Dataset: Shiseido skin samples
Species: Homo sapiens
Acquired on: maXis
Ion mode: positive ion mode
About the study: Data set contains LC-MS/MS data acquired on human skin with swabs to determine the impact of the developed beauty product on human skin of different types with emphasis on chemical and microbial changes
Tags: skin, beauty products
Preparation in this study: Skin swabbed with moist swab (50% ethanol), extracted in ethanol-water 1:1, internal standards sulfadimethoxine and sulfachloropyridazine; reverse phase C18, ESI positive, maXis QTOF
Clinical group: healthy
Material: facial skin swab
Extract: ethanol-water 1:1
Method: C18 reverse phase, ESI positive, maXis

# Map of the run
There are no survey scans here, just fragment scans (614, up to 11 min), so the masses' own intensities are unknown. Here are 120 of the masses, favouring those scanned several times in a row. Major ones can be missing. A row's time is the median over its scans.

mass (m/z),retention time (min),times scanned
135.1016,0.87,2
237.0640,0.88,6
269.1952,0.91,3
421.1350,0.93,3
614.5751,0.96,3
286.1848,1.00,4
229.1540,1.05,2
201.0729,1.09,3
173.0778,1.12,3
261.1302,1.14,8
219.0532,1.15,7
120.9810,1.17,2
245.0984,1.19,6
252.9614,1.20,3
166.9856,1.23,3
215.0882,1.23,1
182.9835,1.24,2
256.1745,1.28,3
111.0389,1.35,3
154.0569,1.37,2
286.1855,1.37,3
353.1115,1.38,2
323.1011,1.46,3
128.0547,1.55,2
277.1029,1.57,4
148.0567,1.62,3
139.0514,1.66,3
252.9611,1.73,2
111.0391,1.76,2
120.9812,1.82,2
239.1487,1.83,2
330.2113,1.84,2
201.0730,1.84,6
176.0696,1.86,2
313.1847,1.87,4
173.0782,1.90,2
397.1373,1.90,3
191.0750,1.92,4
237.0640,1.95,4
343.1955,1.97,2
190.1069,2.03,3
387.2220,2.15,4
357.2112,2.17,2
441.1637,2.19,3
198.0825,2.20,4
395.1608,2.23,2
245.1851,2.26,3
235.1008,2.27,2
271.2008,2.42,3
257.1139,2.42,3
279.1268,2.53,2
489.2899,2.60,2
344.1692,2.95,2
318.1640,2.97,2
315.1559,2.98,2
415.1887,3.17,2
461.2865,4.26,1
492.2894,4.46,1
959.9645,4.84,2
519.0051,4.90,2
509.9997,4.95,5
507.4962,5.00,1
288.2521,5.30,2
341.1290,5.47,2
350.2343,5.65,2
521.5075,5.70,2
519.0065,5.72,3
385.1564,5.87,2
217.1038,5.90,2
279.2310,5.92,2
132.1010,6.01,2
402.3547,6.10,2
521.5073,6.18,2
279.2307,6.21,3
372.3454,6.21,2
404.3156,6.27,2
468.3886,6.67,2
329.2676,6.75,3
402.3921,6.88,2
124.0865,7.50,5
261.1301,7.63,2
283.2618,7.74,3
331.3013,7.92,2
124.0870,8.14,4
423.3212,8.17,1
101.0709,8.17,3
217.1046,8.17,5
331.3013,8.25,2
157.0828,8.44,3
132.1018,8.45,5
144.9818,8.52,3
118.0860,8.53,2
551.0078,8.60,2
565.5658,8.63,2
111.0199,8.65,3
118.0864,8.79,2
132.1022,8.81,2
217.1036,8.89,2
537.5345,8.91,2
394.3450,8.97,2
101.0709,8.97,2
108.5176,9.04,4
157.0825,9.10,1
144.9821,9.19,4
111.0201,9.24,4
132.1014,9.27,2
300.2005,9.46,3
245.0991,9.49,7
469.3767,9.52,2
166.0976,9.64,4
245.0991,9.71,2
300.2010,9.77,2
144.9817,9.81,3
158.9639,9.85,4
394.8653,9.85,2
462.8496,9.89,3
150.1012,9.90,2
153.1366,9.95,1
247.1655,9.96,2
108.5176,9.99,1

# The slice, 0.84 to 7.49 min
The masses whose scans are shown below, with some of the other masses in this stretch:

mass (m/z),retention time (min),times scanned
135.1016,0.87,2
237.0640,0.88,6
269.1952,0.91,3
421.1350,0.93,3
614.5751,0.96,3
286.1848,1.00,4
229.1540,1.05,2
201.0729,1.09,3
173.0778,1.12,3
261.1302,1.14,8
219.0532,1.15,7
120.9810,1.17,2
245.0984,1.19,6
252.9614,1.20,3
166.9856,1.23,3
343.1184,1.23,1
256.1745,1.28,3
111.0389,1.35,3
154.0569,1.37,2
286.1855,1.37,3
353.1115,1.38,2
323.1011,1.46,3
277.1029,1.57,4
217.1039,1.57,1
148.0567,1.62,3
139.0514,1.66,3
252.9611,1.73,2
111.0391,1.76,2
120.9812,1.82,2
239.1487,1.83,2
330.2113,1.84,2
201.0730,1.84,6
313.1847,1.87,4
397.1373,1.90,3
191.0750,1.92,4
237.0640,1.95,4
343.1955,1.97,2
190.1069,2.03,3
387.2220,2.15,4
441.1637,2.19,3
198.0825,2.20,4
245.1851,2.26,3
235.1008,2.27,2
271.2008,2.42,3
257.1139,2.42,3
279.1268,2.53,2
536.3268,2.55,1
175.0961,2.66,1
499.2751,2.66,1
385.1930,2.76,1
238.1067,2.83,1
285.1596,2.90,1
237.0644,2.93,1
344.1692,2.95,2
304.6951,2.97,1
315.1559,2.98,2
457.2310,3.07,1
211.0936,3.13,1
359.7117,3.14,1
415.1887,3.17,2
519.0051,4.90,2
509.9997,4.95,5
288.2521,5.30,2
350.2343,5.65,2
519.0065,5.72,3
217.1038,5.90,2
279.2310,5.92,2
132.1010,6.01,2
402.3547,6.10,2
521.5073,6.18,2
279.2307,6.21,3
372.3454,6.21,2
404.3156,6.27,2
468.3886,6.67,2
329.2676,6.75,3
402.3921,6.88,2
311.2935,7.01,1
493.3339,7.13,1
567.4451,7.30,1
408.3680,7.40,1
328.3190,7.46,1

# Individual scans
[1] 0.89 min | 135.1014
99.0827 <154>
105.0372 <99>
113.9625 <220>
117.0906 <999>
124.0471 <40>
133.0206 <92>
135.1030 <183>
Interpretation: Ion C6H15O3+, likely [M+H]+ of C6H14O3; structure open. (p = 0.99).
Candidates for C6H14O3 [M+H]+, with the chance of each: 0.22 Trimethylolpropane, CCC(CO)(CO)CO; 0.06 1,1'-oxydi-2-propanol, CC(O)COCC(C)O; 0.04 3-methylpentane-1,2,4-triol, CC(O)C(C)C(O)CO; 0.68 not listed
Peaks: 117.0906 = C6H13O2+ (loss of H2O); 135.1030 = C6H15O3+ (precursor)

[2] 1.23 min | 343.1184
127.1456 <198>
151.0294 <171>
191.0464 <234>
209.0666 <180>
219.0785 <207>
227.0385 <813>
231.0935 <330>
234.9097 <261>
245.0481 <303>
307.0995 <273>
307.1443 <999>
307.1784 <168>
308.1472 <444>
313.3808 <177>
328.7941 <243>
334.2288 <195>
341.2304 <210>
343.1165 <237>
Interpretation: Mass differences fit HCl to 307.1443, 2 H2O to 307.0995.

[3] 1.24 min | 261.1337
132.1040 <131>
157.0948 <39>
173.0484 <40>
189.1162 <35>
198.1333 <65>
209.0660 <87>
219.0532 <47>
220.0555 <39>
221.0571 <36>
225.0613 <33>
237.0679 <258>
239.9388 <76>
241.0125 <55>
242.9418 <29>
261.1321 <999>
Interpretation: Ion formula probably C10H22NaO6+. This ion alone may not settle the call.

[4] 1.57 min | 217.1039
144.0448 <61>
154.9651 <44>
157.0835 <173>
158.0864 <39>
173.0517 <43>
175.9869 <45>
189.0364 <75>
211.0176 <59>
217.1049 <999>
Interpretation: Likely OCNc1nc(NCO)nc(NCO)n1 (C6H12N6O3, [M+H]+).

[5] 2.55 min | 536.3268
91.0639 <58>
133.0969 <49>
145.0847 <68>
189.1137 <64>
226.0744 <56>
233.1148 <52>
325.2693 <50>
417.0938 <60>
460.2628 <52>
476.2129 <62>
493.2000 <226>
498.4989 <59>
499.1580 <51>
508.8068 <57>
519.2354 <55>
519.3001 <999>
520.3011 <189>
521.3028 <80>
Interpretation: Mass differences fit NH3 to 519.3001. Candidate ion formulas, none certain: C35H42N3O2+, score 0.11.

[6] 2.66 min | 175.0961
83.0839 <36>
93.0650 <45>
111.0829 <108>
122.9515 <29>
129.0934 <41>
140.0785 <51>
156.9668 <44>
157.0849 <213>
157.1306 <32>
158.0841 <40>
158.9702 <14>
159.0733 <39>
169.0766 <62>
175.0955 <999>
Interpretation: Ion C8H15O4+, likely [M+H]+ of C8H14O4; structure open.

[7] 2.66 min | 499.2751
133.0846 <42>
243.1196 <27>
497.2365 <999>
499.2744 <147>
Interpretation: Ion formula probably C22H43O12+. Much of the strong signal is not assigned to this ion.

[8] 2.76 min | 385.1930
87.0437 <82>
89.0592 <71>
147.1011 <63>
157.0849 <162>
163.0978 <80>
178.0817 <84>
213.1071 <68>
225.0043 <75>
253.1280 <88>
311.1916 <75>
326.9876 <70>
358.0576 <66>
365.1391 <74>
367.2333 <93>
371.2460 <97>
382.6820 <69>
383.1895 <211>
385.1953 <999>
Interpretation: Mass differences fit C2H2O3 to 311.1916. Fragments with one fitting formula: 89.0592 C4H9O2+, 87.0437 C4H7O2+. Commonly read as 89.0592 (polyethylene glycol unit), though other structures fit.

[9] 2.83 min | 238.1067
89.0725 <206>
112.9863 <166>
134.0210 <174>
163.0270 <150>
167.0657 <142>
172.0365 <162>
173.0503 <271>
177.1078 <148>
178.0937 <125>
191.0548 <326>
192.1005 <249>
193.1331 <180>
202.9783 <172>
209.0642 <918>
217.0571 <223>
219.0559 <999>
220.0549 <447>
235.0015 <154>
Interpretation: Ion formula probably C12H16NO4+. This scan alone may not settle the call. Much of the strong signal is not assigned to this ion.

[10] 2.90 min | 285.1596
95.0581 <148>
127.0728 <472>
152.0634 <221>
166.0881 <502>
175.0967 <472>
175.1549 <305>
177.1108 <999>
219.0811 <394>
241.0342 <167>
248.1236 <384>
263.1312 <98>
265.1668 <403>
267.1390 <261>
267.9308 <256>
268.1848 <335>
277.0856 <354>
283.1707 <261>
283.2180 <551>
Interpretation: Ion formula probably C17H21N2O2+. This scan alone may not settle the call. Much of the strong signal is not assigned to this ion.

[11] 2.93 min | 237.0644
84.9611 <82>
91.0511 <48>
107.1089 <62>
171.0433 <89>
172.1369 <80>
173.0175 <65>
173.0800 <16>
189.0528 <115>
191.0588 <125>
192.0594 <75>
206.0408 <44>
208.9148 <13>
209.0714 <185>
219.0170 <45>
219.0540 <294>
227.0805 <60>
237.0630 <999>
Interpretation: Mass differences fit H2O to 219.0540, CO to 209.0714, CH2O2 to 191.0588. Candidate ion formulas, none certain: C14H9N2O2+, score 0.65. If right, neutral C14H8N2O2, [M+H]+. Assuming C14H9N2O2+: assigned ions: 209.0714 C13H9N2O+, 191.0588 C13H7N2+, 171.0433 C11H7O2+.

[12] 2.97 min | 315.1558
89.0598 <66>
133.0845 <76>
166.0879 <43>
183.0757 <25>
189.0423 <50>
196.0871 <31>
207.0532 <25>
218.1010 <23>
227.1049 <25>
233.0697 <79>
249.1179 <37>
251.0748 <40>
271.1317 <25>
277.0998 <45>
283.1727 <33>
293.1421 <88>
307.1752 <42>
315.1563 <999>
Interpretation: Fragments with one fitting formula: 89.0598 C4H9O2+. Commonly read as 89.0598 (polyethylene glycol unit), though other structures fit.

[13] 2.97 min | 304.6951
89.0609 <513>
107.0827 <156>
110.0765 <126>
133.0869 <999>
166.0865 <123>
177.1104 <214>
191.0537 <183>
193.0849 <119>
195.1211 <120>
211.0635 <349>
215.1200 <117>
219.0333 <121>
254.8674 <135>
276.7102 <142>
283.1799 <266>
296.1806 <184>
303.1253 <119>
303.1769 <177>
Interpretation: Fragments with one fitting formula: 89.0609 C4H9O2+. Commonly read as 89.0609 (polyethylene glycol unit), though other structures fit.

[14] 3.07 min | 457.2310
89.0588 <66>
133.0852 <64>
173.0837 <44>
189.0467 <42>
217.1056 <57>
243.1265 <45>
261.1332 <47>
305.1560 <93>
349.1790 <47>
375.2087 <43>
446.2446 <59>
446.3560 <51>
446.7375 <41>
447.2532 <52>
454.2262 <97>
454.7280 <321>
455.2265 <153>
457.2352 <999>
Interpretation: Fragments with one fitting formula: 89.0588 C4H9O2+. Commonly read as 89.0588 (polyethylene glycol unit), though other structures fit.

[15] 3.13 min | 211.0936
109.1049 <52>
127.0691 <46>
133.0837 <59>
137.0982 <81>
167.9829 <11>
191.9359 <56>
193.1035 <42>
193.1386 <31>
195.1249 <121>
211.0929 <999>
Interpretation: The ion is C9H16NaO4+. This ion alone may not settle the call.

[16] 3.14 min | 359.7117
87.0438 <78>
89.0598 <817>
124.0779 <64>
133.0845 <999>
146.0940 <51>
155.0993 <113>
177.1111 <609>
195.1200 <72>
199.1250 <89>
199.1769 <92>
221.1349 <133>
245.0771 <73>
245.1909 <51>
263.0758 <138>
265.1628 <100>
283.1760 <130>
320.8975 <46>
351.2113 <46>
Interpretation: Fragments with one fitting formula: 89.0598 C4H9O2+, 87.0438 C4H7O2+. Commonly read as 89.0598 (polyethylene glycol unit), though other structures fit.

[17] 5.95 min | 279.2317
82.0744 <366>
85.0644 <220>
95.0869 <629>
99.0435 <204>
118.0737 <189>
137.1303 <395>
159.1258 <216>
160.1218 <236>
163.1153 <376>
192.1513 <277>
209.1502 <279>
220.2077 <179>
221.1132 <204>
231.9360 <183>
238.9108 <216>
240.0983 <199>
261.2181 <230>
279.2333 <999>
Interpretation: Ion formula probably C18H31O2+.

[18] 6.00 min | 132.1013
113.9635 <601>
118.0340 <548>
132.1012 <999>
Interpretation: Ion formula probably C6H14NO2+. This scan alone may not settle the call.

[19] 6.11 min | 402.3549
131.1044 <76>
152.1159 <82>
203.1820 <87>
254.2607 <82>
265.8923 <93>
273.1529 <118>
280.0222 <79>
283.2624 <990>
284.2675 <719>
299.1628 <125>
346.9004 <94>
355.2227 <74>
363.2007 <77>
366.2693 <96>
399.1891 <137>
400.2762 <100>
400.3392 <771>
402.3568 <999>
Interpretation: The ion is C23H48NO4+. This scan alone may not settle the call.

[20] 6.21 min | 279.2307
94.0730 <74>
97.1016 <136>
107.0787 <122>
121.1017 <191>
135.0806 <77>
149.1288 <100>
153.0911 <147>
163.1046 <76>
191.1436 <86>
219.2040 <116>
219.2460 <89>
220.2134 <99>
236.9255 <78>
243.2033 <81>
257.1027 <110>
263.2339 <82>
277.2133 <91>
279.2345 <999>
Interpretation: Ion formula probably C18H31O2+. This scan alone may not settle the call.

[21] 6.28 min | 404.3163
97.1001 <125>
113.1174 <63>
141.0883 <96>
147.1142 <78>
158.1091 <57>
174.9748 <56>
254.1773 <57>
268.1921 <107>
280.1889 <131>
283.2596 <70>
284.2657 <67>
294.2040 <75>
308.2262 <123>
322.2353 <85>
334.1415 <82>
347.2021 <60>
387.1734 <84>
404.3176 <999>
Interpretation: Ion formula probably C25H42NO3+.

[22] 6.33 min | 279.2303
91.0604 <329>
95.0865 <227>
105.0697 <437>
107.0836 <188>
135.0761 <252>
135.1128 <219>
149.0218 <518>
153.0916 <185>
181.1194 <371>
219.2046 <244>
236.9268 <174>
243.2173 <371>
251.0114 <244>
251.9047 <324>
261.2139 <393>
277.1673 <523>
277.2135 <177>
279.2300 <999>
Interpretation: Ion formula probably C18H31O2+. This scan alone may not settle the call. Much of the strong signal is not assigned to this ion.

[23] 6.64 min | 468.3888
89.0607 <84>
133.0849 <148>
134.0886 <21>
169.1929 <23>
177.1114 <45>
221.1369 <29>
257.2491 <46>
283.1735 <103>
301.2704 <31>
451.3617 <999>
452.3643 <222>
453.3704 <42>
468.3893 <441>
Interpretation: Likely Hexaethylene glycol monododecyl ether, CCCCCCCCCCCCOCCOCCOCCOCCOCCOCCO or a close isomer (C24H50O7, [M+NH4]+). (p = 0.70). Class: Organooxygen compounds.
Peaks: 257.2491 = C16H33O2+; 283.1735 = C12H27O7+; 451.3617 = C24H51O7+ (loss of NH3)

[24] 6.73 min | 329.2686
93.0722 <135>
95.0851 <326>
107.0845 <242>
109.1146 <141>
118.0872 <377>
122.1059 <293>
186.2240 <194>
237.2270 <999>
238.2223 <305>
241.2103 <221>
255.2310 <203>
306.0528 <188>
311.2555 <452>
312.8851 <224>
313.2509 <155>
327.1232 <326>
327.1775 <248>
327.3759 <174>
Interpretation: Ion formula probably C19H37O4+. Much of the strong signal is not assigned to this ion.

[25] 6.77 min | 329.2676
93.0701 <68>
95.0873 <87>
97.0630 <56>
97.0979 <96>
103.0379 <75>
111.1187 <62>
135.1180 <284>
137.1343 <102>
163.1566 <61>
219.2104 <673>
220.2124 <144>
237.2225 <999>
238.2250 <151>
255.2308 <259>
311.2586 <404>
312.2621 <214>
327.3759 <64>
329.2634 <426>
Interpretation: Probably MG 16:1, C19H36O4, as [M+H]+. (p = 0.77).
Peaks: 93.0701 = C7H9+; 95.0873 = C7H11+; 97.0630 = C6H9O+; 103.0379 = C4H7O3+; 111.1187 = C8H15+; 135.1180 = C10H15+; 137.1343 = C10H17+; 219.2104 = C16H27+; 237.2225 = C16H29O+ (loss of C3H8O3); 255.2308 = C16H31O2+ (loss of C3H6O2); 311.2586 = C19H35O3+ (loss of H2O)

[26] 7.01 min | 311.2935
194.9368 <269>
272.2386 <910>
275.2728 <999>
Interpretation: Ion formula probably C20H39O2+. This scan alone may not settle the call.

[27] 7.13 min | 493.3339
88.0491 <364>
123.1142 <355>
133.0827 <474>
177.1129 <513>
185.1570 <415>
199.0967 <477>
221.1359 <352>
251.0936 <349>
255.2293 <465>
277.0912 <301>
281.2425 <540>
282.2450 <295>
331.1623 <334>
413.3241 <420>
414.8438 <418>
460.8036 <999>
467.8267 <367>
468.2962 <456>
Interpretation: Unassigned.

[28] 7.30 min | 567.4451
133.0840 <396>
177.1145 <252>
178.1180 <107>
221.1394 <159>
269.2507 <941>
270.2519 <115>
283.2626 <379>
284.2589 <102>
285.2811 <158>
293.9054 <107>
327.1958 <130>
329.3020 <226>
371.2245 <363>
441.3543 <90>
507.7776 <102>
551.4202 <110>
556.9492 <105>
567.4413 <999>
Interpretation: Ion formula probably C30H63O9+. This ion alone may not settle the call. (p = 0.89).
Peaks: 221.1394 = C10H21O5+; 269.2507 = C17H33O2+; 283.2626 = C18H35O2+; 285.2811 = C18H37O2+; 329.3020 = C20H41O3+; 371.2245 = C16H35O9+; 551.4202 = C29H59O9+ (loss of CH4); 567.4413 = C30H63O9+ (precursor)

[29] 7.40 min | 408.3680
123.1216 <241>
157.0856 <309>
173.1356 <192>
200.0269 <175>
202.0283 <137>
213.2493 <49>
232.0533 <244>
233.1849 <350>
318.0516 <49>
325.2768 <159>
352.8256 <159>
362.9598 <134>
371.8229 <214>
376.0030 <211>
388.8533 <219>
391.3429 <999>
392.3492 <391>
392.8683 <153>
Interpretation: Ion formula probably C22H50NO5+. This scan alone may not settle the call.

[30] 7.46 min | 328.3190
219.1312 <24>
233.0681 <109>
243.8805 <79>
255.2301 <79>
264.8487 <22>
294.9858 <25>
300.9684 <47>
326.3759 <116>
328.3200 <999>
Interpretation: Ion formula probably C20H42NO2+. This scan alone may not settle the call.

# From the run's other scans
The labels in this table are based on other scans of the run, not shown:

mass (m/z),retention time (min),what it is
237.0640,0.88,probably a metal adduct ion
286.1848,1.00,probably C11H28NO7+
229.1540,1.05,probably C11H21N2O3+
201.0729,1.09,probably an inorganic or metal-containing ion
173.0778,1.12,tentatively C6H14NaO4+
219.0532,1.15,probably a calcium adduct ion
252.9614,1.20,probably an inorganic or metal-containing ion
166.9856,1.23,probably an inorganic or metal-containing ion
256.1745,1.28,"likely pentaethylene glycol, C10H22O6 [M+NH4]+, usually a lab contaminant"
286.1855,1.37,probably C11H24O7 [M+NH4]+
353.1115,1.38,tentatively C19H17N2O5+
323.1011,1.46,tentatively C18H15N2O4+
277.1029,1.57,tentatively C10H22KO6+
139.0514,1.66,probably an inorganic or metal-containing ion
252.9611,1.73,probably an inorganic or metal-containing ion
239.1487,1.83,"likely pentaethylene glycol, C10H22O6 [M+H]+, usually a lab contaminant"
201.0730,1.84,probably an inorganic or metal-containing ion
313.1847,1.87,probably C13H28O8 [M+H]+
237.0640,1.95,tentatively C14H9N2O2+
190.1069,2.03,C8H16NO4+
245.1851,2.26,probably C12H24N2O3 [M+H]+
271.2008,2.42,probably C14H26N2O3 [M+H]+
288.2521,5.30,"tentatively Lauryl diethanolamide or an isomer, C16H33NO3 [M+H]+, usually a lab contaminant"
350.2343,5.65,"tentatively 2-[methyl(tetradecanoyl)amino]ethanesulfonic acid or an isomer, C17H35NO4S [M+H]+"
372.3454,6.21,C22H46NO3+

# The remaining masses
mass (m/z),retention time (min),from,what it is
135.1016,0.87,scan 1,probably C6H14O3 [M+H]+
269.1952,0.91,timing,probably [2M+H]+ of the molecule that gives 135.1016 (C6H14O3)
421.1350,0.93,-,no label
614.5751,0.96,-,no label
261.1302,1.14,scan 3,tentatively C10H22NaO6+
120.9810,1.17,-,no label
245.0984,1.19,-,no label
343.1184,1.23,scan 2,no label
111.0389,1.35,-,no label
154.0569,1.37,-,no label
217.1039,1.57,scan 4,"likely OCNc1nc(NCO)nc(NCO)n1, C6H12N6O3 [M+H]+, usually a lab contaminant"
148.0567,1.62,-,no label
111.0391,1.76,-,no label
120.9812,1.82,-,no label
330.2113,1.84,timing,probably [M+NH4]+ of the molecule that gives 313.1847 (C13H28O8)
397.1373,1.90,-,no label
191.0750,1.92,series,"likely an ethoxylated polymer, in a series with steps of C2H4O"
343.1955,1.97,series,"likely an ethoxylated polymer, in a series with steps of C2H4O"
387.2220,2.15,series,"likely an ethoxylated polymer, in a series with steps of C2H4O"
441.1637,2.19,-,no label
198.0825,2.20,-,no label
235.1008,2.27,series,"likely an ethoxylated polymer, in a series with steps of C2H4O"
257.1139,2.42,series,"likely an ethoxylated polymer, in a series with steps of C2H4O"
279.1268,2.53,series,"likely an ethoxylated polymer, in a series with steps of C2H4O"
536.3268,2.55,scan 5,no label
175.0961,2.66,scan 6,probably C8H14O4 [M+H]+
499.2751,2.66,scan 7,tentatively C22H43O12+ (the spectrum may be mixed)
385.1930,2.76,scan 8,no label
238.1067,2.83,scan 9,tentatively C12H16NO4+ (the spectrum may be mixed)
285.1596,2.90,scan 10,tentatively C17H21N2O2+ (the spectrum may be mixed)
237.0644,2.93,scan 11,no label
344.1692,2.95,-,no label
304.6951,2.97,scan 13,no label
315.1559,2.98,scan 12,no label
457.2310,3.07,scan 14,no label
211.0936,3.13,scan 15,probably C9H16NaO4+
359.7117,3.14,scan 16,no label
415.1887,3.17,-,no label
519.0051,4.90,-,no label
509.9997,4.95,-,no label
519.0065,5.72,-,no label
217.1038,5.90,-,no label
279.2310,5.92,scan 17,tentatively C18H31O2+
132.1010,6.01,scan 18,tentatively C6H14NO2+
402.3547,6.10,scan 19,probably C23H48NO4+
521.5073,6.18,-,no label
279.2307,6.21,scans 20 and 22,tentatively C18H31O2+
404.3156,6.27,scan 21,tentatively C25H42NO3+
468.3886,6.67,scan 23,"likely Hexaethylene glycol monododecyl ether or an isomer, C24H50O7 [M+NH4]+, usually a lab contaminant"
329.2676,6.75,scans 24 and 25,"likely MG 16:1, C19H36O4 [M+H]+"
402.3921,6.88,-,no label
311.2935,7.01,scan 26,tentatively C20H39O2+
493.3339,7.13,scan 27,no label
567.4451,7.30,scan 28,tentatively C30H63O9+
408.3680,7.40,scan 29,tentatively C22H50NO5+
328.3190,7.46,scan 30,tentatively C20H42NO2+

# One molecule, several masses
- At 0.87 min, 2 masses probably come from one molecule, C6H14O3: 135.1016 [M+H]+ and 269.1952 [2M+H]+.
- At 1.87 min, 2 masses probably come from one molecule, C13H28O8: 313.1847 [M+H]+ and 330.2113 [M+NH4]+.